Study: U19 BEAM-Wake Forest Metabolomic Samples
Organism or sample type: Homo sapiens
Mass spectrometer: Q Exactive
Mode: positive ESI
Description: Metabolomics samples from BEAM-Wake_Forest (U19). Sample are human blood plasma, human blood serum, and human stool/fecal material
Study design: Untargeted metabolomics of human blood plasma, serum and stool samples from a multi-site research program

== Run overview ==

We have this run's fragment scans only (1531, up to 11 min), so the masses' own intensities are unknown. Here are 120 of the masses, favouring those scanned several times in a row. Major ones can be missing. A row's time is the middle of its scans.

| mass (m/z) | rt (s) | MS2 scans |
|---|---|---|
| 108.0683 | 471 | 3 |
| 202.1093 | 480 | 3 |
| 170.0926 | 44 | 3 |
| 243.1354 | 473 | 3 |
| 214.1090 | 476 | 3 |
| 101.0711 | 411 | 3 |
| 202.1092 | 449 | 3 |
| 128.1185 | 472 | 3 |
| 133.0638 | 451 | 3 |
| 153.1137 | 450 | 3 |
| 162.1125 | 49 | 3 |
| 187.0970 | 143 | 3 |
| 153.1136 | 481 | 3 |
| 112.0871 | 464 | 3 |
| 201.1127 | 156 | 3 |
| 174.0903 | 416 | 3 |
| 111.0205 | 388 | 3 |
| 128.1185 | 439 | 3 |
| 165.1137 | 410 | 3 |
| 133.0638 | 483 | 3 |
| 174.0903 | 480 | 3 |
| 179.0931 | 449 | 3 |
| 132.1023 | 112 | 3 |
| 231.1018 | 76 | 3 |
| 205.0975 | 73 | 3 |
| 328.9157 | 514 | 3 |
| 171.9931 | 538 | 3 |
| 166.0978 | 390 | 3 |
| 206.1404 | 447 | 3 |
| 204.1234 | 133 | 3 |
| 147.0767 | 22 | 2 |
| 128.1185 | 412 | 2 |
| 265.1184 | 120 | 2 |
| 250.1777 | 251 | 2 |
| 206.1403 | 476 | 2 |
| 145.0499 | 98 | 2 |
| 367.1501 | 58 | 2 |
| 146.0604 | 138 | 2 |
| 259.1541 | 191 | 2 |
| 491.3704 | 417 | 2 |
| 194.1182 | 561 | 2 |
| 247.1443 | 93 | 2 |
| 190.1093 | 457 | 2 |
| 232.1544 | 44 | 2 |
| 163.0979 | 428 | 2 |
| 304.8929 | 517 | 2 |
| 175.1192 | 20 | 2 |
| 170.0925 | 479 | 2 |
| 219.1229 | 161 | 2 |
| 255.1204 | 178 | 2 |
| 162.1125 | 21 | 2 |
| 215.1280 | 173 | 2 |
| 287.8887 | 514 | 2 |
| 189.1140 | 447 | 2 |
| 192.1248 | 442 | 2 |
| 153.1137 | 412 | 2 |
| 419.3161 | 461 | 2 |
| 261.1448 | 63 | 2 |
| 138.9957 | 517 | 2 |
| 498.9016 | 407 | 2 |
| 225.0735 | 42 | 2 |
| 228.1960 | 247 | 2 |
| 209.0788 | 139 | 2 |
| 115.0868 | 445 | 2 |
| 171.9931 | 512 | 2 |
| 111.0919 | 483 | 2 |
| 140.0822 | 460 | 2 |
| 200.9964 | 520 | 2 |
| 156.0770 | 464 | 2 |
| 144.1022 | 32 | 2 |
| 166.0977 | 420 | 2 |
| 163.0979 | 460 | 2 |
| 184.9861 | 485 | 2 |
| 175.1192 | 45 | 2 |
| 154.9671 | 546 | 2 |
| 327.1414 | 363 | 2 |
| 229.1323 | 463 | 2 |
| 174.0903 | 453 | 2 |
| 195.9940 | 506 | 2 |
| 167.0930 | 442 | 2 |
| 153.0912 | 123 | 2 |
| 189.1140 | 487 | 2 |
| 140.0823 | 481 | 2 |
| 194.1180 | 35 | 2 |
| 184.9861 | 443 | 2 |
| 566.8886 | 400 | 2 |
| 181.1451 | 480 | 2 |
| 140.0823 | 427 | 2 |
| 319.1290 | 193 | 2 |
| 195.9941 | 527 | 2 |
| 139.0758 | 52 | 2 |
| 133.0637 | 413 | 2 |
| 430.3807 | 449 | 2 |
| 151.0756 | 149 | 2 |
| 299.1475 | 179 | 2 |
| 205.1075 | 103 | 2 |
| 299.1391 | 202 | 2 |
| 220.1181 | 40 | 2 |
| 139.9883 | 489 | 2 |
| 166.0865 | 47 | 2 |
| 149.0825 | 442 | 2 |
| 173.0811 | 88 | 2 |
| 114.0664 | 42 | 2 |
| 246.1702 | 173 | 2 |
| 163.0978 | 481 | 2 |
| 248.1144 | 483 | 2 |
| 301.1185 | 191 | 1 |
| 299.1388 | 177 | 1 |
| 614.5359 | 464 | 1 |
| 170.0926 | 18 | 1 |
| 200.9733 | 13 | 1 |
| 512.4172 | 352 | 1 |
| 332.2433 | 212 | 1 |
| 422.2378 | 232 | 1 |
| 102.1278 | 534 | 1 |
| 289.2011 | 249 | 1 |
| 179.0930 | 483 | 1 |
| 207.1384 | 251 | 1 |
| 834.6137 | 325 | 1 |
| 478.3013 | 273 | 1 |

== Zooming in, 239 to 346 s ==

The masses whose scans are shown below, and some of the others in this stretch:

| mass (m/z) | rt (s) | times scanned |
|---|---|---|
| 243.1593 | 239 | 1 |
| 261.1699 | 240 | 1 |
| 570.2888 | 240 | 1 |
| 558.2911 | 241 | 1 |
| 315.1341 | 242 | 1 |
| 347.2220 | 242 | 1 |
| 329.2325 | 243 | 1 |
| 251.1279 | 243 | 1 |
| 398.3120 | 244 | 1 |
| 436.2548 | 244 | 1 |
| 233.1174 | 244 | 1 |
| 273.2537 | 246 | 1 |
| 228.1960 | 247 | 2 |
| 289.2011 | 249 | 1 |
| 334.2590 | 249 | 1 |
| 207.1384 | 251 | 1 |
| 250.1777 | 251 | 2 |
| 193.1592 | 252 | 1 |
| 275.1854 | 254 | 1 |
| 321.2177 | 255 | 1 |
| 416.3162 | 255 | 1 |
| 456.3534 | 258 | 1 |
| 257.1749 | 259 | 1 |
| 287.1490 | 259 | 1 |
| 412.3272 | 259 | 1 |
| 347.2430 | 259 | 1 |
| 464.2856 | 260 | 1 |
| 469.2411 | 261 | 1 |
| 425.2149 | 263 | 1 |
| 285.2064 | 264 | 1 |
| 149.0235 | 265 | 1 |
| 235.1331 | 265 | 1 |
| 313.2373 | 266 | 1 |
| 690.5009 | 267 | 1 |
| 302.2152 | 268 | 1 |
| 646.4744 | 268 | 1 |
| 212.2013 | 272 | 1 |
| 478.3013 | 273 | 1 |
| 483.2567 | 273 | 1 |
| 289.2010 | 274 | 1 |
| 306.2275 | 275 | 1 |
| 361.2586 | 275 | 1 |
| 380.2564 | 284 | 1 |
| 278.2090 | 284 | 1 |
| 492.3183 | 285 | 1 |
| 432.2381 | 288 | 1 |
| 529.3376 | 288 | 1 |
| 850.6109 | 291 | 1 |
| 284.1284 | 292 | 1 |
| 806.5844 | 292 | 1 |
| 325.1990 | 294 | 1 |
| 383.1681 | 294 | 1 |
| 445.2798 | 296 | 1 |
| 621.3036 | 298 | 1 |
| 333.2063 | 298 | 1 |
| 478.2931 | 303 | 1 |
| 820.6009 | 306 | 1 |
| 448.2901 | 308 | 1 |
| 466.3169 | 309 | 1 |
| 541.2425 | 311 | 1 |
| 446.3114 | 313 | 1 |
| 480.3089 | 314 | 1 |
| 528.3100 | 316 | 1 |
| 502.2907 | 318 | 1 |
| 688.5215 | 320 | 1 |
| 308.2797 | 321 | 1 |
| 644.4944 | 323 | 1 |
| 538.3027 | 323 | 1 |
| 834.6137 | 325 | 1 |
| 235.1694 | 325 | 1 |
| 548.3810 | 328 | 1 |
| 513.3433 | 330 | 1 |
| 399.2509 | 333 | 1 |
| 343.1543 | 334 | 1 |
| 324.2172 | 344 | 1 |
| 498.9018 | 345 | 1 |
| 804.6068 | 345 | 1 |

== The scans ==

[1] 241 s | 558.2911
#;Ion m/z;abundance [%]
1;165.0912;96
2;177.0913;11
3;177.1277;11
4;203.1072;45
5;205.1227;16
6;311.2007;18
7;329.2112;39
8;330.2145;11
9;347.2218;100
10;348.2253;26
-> C27H44NO11+; most likely C27H40O11 as [M+NH4]+. No structure assigned.
Assigned peaks:
165.0912 C10H13O2+
177.0913 C11H13O2+
177.1277 C12H17O+
203.1072 C13H15O2+
205.1227 C13H17O2+
329.2112 C21H29O3+
347.2218 C21H31O4+

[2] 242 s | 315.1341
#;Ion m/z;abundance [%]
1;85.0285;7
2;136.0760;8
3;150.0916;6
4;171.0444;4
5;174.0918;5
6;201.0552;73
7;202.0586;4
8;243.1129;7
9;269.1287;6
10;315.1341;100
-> C17H19N2O4+; most likely C17H18N2O4 as [M+H]+. No structure assigned.
Assigned peaks:
85.0285 C4H5O2+
136.0760 C8H10NO+
150.0916 C9H12NO+
171.0444 C11H7O2+
174.0918 C11H12NO+
201.0552 C12H9O3+
243.1129 C14H15N2O2+ loss of C3H4O2
269.1287 C16H17N2O2+ loss of CH2O2
315.1341 precursor

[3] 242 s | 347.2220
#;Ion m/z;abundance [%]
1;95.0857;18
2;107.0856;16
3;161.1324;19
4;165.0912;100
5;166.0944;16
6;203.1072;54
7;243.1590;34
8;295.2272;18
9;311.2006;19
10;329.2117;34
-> The ion is C21H31O4+.
Assigned peaks:
95.0857 C7H11+
107.0856 C8H11+
161.1324 C12H17+
165.0912 C10H13O2+
203.1072 C13H15O2+
243.1590 C13H23O4+
311.2006 C21H27O2+ loss of 2 H2O
329.2117 C21H29O3+ loss of H2O

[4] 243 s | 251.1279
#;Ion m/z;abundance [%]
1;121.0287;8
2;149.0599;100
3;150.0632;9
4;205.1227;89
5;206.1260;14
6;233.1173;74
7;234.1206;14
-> C14H19O4+; most likely C14H18O4 as [M+H]+. No structure assigned. Class: Organooxygen compounds.
Possible structures for C14H18O4 [M+H]+ (probability):
5-(4-ethoxyphenyl)-3-methyl-5-oxopentanoic acid, CCOc1ccc(C(=O)CC(C)CC(=O)O)cc1 0.22
6-(4-ethoxyphenyl)-6-oxohexanoic acid, CCOc1ccc(C(=O)CCCCC(=O)O)cc1 0.17
not listed 0.61
Assigned peaks:
121.0287 C7H5O2+
149.0599 C9H9O2+
205.1227 C13H17O2+ loss of CH2O2
233.1173 C14H17O3+ loss of H2O

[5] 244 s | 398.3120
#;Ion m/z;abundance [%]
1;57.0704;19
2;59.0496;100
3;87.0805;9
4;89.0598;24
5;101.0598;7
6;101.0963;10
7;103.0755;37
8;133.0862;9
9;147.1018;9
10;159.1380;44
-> C19H44NO7+; most likely C19H40O7 as [M+NH4]+. No structure assigned. Class: Organooxygen compounds.
Possible structures for C19H40O7 [M+NH4]+ (probability):
CCCCOCCOCCOCCOCCOCCOCCOCCC 0.11
not listed 0.89
Assigned peaks:
57.0704 C4H9+
59.0496 C3H7O+
87.0805 C5H11O+
89.0598 C4H9O2+
101.0598 C5H9O2+
101.0963 C6H13O+
103.0755 C5H11O2+
133.0862 C6H13O3+
147.1018 C7H15O3+
159.1380 C9H19O2+

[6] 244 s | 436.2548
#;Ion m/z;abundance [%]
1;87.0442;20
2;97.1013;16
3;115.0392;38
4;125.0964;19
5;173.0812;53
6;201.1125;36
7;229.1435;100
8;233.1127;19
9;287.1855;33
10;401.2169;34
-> C20H38NO9+; most likely C20H34O9 as [M+NH4]+. No structure assigned.
Possible structures for C20H34O9 [M+NH4]+ (probability):
O=C(O)CCCCCCCC(=O)OCCCOCCCOC(=O)CCCC(=O)O (in silico) 0.09
CC(COCC(C)OC(=O)CCCC(=O)O)OC(=O)CCCCCCCC(=O)O (in silico) 0.03
not listed 0.88
Assigned peaks:
87.0442 C4H7O2+
97.1013 C7H13+
115.0392 C5H7O3+
125.0964 C8H13O+
173.0812 C8H13O4+
201.1125 C10H17O4+
229.1435 C12H21O4+
287.1855 C15H27O5+
401.2169 C20H33O8+ loss of H2O + NH3

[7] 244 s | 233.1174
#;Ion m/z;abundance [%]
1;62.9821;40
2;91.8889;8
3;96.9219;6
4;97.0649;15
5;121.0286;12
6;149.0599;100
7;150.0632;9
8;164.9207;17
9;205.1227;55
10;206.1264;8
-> Appears at about the same time as scan 4, and together they fit one molecule, C14H18O4, as [M+H]+ there and [M+H-H2O]+ here. So this ion is probably C14H17O3+.
Assigned peaks:
97.0649 C6H9O+
121.0286 C7H5O2+
149.0599 C9H9O2+ loss of C5H8O
205.1227 C13H17O2+ loss of CO

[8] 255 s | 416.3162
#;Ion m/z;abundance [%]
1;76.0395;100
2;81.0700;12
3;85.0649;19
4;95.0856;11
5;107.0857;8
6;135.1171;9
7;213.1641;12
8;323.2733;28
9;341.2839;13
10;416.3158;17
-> The ion is C26H42NO3+. Class: Steroids and steroid derivatives.
Assigned peaks:
76.0395 C2H6NO2+
81.0700 C6H9+
85.0649 C5H9O+
95.0856 C7H11+
107.0857 C8H11+
135.1171 C10H15+
213.1641 C16H21+
323.2733 C24H35+ loss of C2H7NO3
341.2839 C24H37O+ loss of C2H5NO2
416.3158 precursor

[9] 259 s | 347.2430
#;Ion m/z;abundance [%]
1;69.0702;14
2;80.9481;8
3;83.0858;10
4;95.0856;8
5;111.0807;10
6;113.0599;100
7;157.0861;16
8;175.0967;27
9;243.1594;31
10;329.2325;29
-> C18H35O6+; most likely C18H34O6 as [M+H]+. No structure assigned. Class: Fatty Acyls.
Possible structures for C18H34O6 [M+H]+ (probability):
bis(5-hydroxypentyl) octanedioate, O=C(CCCCCCC(=O)OCCCCCO)OCCCCCO 0.10
bis(3-hydroxy-2,2-dimethylpropyl) octanedioate, CC(C)(CO)COC(=O)CCCCCCC(=O)OCC(C)(C)CO 0.09
not listed 0.81
Assigned peaks:
69.0702 C5H9+
83.0858 C6H11+
95.0856 C7H11+
111.0807 C7H11O+
113.0599 C6H9O2+
157.0861 C8H13O3+
175.0967 C8H15O4+
243.1594 C13H23O4+
329.2325 C18H33O5+ loss of H2O

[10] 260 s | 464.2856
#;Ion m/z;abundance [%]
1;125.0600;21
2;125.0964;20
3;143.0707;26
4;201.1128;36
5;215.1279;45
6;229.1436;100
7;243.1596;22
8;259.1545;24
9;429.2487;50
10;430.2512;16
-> C22H42NO9+; most likely C22H38O9 as [M+NH4]+. No structure assigned.
Assigned peaks:
125.0600 C7H9O2+
125.0964 C8H13O+
143.0707 C7H11O3+
201.1128 C10H17O4+
215.1279 C11H19O4+
229.1436 C12H21O4+
243.1596 C13H23O4+
259.1545 C13H23O5+
429.2487 C22H37O8+ loss of H2O + NH3

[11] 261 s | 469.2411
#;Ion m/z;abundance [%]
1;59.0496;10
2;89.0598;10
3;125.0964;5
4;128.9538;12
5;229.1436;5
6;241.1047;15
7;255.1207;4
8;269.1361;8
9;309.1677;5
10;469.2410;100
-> Comes out with scan 10, and the two masses fit one molecule, C22H38O9, as [M+NH4]+ there and [M+Na]+ here. That would make the ion C22H38NaO9+.
Assigned peaks:
59.0496 C3H7O+
89.0598 C4H9O2+
125.0964 C8H13O+
229.1436 C12H21O4+
241.1047 C10H18NaO5+
255.1207 C11H20NaO5+
269.1361 C12H22NaO5+
309.1677 C15H26NaO5+
469.2410 precursor

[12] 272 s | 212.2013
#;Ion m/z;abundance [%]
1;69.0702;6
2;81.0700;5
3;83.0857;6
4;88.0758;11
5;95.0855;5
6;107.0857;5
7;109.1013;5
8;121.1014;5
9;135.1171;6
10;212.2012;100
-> The ion is C13H26NO+.
Assigned peaks:
69.0702 C5H9+
81.0700 C6H9+
83.0857 C6H11+
95.0855 C7H11+
107.0857 C8H11+
109.1013 C8H13+
135.1171 C10H15+
212.2012 precursor

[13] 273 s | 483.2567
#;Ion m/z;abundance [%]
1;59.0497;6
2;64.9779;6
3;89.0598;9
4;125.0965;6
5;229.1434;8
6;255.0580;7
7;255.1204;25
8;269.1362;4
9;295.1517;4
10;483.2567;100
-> C23H40NaO9+; most likely C23H40O9 as [M+Na]+. No structure assigned.
Assigned peaks:
59.0497 C3H7O+
89.0598 C4H9O2+
125.0965 C8H13O+
229.1434 C12H21O4+
255.1204 C11H20NaO5+
269.1362 C12H22NaO5+
295.1517 C14H24NaO5+
483.2567 precursor

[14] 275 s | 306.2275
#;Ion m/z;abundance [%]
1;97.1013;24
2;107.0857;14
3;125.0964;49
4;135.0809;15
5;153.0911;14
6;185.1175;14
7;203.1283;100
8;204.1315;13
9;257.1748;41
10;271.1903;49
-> C15H32NO5+; most likely C15H28O5 as [M+NH4]+. No structure assigned.
Possible structures for C15H28O5 [M+NH4]+ (probability):
COC(=O)CCCCCCCC(=O)OCC(C)(C)CO (in silico) 0.12
neopentyl glycol sebacate, CC(C)(CO)COC(=O)CCCCCCCCC(=O)O 0.09
not listed 0.79
Assigned peaks:
97.1013 C7H13+
107.0857 C8H11+
125.0964 C8H13O+
135.0809 C9H11O+
153.0911 C9H13O2+
203.1283 C10H19O4+
257.1748 C14H25O4+
271.1903 C15H27O4+ loss of H2O + NH3

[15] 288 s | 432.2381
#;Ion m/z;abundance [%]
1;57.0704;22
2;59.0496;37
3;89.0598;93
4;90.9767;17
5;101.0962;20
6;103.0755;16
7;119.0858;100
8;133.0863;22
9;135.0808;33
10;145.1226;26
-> Tentative composition C24H34NO6+. This scan alone may not settle the call.
Assigned peaks:
57.0704 C4H9+
59.0496 C3H7O+
101.0962 C6H13O+
103.0755 C5H11O2+
119.0858 C9H11+
135.0808 C9H11O+
145.1226 C8H17O2+

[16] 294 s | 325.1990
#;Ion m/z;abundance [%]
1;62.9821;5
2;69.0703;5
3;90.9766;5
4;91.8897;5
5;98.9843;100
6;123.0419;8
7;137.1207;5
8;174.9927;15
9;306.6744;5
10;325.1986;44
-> C16H30NaO5+; most likely C16H30O5 as [M+Na]+. No structure assigned. This ion alone may not settle the call.
Assigned peaks:
69.0703 C5H9+
123.0419 C5H8NaO2+
325.1986 precursor

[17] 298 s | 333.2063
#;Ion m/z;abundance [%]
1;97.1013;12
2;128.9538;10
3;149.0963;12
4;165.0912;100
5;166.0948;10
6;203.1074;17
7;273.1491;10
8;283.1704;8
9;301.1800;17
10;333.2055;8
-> C20H29O4+; most likely C20H28O4 as [M+H]+. No structure assigned.
Assigned peaks:
97.1013 C7H13+
149.0963 C10H13O+
165.0912 C10H13O2+
203.1074 C13H15O2+
273.1491 C17H21O3+ loss of C3H8O
283.1704 C19H23O2+
301.1800 C19H25O3+ loss of CH4O
333.2055 precursor

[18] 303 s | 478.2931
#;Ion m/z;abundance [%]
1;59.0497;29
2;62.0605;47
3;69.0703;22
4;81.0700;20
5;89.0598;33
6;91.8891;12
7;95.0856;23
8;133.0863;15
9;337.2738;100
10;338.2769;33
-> Fragments are those of a lysophosphatidylethanolamine. Mass fits LPE 18:2, C23H44NO7P, as [M+H]+. The chain is known only by its carbons and double bonds.
Assigned peaks:
59.0497 C3H7O+
62.0605 C2H8NO+
69.0703 C5H9+
81.0700 C6H9+
89.0598 C4H9O2+
95.0856 C7H11+
133.0863 C6H13O3+
337.2738 C21H37O3+

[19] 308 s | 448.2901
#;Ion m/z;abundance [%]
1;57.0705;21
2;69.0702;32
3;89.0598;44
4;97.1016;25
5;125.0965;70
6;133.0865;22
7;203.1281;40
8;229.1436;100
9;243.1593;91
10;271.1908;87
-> C22H42NO8+; most likely C22H38O8 as [M+NH4]+. No structure assigned.
Assigned peaks:
57.0705 C4H9+
69.0702 C5H9+
89.0598 C4H9O2+
97.1016 C7H13+
125.0965 C8H13O+
133.0865 C6H13O3+
203.1281 C10H19O4+
229.1436 C12H21O4+
243.1593 C13H23O4+
271.1908 C15H27O4+

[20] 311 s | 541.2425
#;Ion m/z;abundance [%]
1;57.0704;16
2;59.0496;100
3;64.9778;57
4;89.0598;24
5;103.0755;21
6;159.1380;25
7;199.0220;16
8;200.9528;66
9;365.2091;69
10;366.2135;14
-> Small ions: 159.1380 C9H19O2+, 103.0755 C5H11O2+, 89.0598 C4H9O2+, 59.0496 C3H7O+, 57.0704 C4H9+.

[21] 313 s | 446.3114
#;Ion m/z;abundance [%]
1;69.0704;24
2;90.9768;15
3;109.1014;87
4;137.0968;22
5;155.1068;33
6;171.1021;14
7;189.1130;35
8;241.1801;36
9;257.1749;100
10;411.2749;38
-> C23H44NO7+; most likely C23H40O7 as [M+NH4]+. No structure assigned. Class: Fatty Acyls.
Possible structures for C23H40O7 [M+NH4]+ (probability):
CC(C)(COC(=O)CCCCCCCC=O)COC(=O)CCCCCCCC(=O)O (in silico) 0.10
CC(=O)CCCCCCC(=O)OCC(C)(C)COC(=O)CCCCCCCC(=O)O (in silico) 0.03
not listed 0.87
Assigned peaks:
69.0704 C5H9+
109.1014 C8H13+
137.0968 C9H13O+
155.1068 C9H15O2+
171.1021 C9H15O3+
189.1130 C9H17O4+
241.1801 C14H25O3+
257.1749 C14H25O4+
411.2749 C23H39O6+ loss of H2O + NH3

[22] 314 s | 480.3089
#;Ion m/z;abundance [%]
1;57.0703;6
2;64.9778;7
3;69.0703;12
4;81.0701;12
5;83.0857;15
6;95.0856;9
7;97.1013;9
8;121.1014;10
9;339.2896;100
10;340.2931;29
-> Fragments are those of a lysophosphatidylethanolamine. Mass fits LPE 18:1, C23H46NO7P, as [M+H]+. Double-bond position and branching are not determined.
Assigned peaks:
57.0703 C4H9+
69.0703 C5H9+
81.0701 C6H9+
83.0857 C6H11+
95.0856 C7H11+
97.1013 C7H13+
121.1014 C9H13+
339.2896 C21H39O3+

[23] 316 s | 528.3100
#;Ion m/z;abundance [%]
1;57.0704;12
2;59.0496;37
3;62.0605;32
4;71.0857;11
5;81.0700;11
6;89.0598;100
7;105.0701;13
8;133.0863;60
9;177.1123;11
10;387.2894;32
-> lysophosphatidylethanolamine; LPE 22:5; C27H46NO7P; [M+H]+.
Assigned peaks:
57.0704 C4H9+
59.0496 C3H7O+
62.0605 C2H8NO+
71.0857 C5H11+
81.0700 C6H9+
105.0701 C8H9+
387.2894 C25H39O3+

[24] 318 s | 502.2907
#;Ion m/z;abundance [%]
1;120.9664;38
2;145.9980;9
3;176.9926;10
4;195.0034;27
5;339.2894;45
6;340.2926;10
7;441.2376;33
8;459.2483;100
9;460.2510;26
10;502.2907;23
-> Comes out with scan 22, and together they fit one molecule, C23H46NO7P, as [M+H]+ there and [M+Na]+ here. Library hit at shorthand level: LPE 18:1 | C23H46NO7P | [M+Na]+. Belongs to lysophosphatidylethanolamine.
Assigned peaks:
145.9980 C2H6NNaO3P+
176.9926 C3H7NaO5P+
195.0034 C3H9NaO6P+
339.2894 C21H39O3+
441.2376 C21H39NaO6P+ loss of C2H7NO
459.2483 C21H41NaO7P+ loss of C2H5N
502.2907 precursor

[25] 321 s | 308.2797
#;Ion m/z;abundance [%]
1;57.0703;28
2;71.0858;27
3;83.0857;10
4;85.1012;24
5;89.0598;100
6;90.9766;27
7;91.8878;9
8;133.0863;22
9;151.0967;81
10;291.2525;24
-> C16H38NO4+; most likely C16H34O4 as [M+NH4]+. No structure assigned. Class: Organooxygen compounds.
Possible structures for C16H34O4 [M+NH4]+ (probability):
2-[2-(2-decoxyethoxy)ethoxy]ethanol, CCCCCCCCCCOCCOCCOCCO 0.49
2-[2-[2-(8-methylnonoxy)ethoxy]ethoxy]ethanol, CC(C)CCCCCCCOCCOCCOCCO 0.14
2-[2-[2-(3-methylnonoxy)ethoxy]ethoxy]ethanol, CCCCCCC(C)CCOCCOCCOCCO 0.06
2-[2-[2-(7-methylnonoxy)ethoxy]ethoxy]ethanol, CCC(C)CCCCCCOCCOCCOCCO 0.04
not listed 0.27
Assigned peaks:
57.0703 C4H9+
71.0858 C5H11+
83.0857 C6H11+
85.1012 C6H13+
151.0967 C6H15O4+
291.2525 C16H35O4+ loss of NH3

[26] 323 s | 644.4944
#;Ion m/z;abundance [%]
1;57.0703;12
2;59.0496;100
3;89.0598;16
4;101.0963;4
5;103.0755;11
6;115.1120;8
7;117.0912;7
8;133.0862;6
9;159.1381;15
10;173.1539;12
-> C32H70NO11+; most likely C32H66O11 as [M+NH4]+. No structure assigned. Class: Organooxygen compounds.
Assigned peaks:
57.0703 C4H9+
59.0496 C3H7O+
89.0598 C4H9O2+
101.0963 C6H13O+
103.0755 C5H11O2+
115.1120 C7H15O+
117.0912 C6H13O2+
133.0862 C6H13O3+
159.1381 C9H19O2+
173.1539 C10H21O2+

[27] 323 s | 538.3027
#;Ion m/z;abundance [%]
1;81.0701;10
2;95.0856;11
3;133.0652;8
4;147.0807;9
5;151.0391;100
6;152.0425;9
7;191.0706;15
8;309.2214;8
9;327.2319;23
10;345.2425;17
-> C28H44NO9+; most likely C28H40O9 as [M+NH4]+. No structure assigned.
Assigned peaks:
81.0701 C6H9+
95.0856 C7H11+
133.0652 C9H9O+
147.0807 C10H11O+
151.0391 C8H7O3+
191.0706 C11H11O3+
309.2214 C22H29O+
327.2319 C22H31O2+
345.2425 C22H33O3+

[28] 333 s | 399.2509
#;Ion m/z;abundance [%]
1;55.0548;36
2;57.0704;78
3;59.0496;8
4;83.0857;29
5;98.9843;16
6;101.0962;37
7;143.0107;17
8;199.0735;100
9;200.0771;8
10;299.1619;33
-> [M+H]+ of C18H39O7P: Tri(butoxyethyl)phosphate, CCCCOCCOP(=O)(OCCOCCCC)OCCOCCCC. Class: Organic phosphoric acids and derivatives.
Possible structures for C18H39O7P [M+H]+ (probability):
Tri(butoxyethyl)phosphate, CCCCOCCOP(=O)(OCCOCCCC)OCCOCCCC 0.97
not listed 0.03
Assigned peaks:
55.0548 C4H7+
57.0704 C4H9+
59.0496 C3H7O+
83.0857 C6H11+
98.9843 H4O4P+
101.0962 C6H13O+
143.0107 C2H8O5P+
199.0735 C6H16O5P+
299.1619 C12H28O6P+

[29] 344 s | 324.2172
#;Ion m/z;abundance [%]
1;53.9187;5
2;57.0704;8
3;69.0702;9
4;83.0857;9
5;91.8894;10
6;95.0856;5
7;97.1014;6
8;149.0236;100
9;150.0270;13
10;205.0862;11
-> C18H30NO4+; most likely C18H26O4 as [M+NH4]+. No structure assigned. Class: Benzene and substituted derivatives.
Assigned peaks:
57.0704 C4H9+
69.0702 C5H9+
83.0857 C6H11+
95.0856 C7H11+
97.1014 C7H13+
149.0236 C8H5O3+

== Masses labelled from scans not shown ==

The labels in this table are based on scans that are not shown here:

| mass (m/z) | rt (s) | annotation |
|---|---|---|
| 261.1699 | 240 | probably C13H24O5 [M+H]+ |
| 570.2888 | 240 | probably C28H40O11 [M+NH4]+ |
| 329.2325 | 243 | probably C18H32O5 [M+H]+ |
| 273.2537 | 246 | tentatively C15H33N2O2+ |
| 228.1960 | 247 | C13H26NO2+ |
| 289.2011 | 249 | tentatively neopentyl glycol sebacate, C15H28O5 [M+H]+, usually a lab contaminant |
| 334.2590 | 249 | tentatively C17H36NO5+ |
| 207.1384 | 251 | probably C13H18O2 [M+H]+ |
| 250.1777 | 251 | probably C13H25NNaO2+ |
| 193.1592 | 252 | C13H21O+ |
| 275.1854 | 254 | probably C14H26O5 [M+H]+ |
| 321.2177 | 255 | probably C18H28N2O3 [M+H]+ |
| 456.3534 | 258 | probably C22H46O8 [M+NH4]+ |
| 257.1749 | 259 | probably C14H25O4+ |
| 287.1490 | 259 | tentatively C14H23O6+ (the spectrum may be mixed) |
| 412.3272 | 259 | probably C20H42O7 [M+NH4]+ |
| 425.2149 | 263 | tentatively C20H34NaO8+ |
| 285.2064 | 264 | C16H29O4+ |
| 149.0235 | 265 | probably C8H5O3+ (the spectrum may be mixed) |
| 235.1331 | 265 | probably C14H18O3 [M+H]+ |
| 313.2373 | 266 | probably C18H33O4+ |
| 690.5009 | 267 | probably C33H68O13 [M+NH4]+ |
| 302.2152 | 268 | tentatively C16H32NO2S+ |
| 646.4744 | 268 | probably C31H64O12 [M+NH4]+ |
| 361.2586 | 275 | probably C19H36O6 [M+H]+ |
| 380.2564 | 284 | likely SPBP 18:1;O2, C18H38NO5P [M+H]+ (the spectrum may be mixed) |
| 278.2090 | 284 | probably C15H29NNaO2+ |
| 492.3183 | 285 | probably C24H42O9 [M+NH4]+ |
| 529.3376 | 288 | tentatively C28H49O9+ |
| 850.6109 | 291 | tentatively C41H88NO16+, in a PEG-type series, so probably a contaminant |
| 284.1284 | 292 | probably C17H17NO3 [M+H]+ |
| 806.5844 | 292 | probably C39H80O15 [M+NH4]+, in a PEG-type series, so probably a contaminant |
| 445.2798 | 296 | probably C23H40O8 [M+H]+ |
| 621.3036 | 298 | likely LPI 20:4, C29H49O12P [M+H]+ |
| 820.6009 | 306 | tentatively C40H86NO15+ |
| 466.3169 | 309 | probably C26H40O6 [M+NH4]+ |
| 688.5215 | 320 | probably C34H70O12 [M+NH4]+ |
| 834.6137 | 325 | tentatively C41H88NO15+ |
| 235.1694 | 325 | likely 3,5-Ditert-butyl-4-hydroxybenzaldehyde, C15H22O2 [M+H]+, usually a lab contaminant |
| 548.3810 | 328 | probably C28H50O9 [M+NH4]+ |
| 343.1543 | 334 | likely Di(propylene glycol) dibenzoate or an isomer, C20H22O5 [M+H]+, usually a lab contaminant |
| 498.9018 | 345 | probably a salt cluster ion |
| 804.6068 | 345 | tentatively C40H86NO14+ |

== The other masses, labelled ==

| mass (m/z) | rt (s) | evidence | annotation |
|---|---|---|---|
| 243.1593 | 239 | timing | probably [M+H-H2O]+ of the molecule that gives 261.1699 (C13H24O5) |
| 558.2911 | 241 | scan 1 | probably C27H40O11 [M+NH4]+ |
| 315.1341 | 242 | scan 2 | probably C17H18N2O4 [M+H]+ |
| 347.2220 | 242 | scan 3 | C21H31O4+ |
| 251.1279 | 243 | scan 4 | probably C14H18O4 [M+H]+ |
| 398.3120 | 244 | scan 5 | probably C19H40O7 [M+NH4]+ |
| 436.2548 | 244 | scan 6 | probably C20H34O9 [M+NH4]+ |
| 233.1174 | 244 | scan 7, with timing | probably [M+H-H2O]+ of the molecule that gives 251.1279 (C14H18O4) |
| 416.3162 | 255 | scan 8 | C26H42NO3+ |
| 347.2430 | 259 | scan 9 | probably C18H34O6 [M+H]+ |
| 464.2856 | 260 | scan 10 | probably C22H38O9 [M+NH4]+ |
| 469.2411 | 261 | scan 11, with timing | probably [M+Na]+ of the molecule that gives 464.2856 (C22H38O9) |
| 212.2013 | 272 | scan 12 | C13H26NO+ |
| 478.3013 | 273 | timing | probably [M+NH4]+ of the molecule that gives 483.2567 (C23H40O9) |
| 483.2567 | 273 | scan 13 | probably C23H40O9 [M+Na]+ |
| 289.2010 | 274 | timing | probably [M+H]+ of the molecule that gives 306.2275 (C15H28O5) |
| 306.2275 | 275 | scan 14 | probably C15H28O5 [M+NH4]+ |
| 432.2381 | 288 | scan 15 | tentatively C24H34NO6+ |
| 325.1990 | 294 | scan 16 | probably C16H30O5 [M+Na]+ |
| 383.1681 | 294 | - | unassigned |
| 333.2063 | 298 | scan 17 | probably C20H28O4 [M+H]+ |
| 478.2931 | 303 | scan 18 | LPE 18:2, C23H44NO7P [M+H]+ |
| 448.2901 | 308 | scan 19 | probably C22H38O8 [M+NH4]+ |
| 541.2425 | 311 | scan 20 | unassigned |
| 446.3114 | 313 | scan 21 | probably C23H40O7 [M+NH4]+ |
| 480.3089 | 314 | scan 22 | LPE 18:1, C23H46NO7P [M+H]+ |
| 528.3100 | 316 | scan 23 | LPE 22:5, C27H46NO7P [M+H]+ |
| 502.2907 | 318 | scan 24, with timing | probably [M+Na]+ of the molecule that gives 480.3089 (LPE 18:1) |
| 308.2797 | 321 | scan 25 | probably C16H34O4 [M+NH4]+ |
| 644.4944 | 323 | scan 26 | probably C32H66O11 [M+NH4]+ |
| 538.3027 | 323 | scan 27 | probably C28H40O9 [M+NH4]+ |
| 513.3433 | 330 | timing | probably [M+H-H2O]+ of the molecule that gives 548.3810 (C28H50O9) |
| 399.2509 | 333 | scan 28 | Tri(butoxyethyl)phosphate, C18H39O7P [M+H]+, usually a lab contaminant |
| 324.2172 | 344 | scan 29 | probably C18H26O4 [M+NH4]+ |

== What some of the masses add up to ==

- At 240 s, 2 masses probably come from one molecule, C13H24O5: 261.1699 [M+H]+ and 243.1593 [M+H-H2O]+.
- At 243 s, 2 masses probably come from one molecule, C14H18O4: 251.1279 [M+H]+ and 233.1174 [M+H-H2O]+.
- At 260 s, 2 masses probably come from one molecule, C22H38O9: 464.2856 [M+NH4]+ and 469.2411 [M+Na]+.
- At 273 s, 2 masses probably come from one molecule, C23H40O9: 483.2567 [M+Na]+ and 478.3013 [M+NH4]+.
- At 275 s, 2 masses probably come from one molecule, C15H28O5: 306.2275 [M+NH4]+ and 289.2010 [M+H]+.
- At 314 s, 2 masses probably come from one molecule, LPE 18:1 (C23H46NO7P): 480.3089 [M+H]+ and 502.2907 [M+Na]+.
- At 328 s, 2 masses probably come from one molecule, C28H50O9: 548.3810 [M+NH4]+ and 513.3433 [M+H-H2O]+.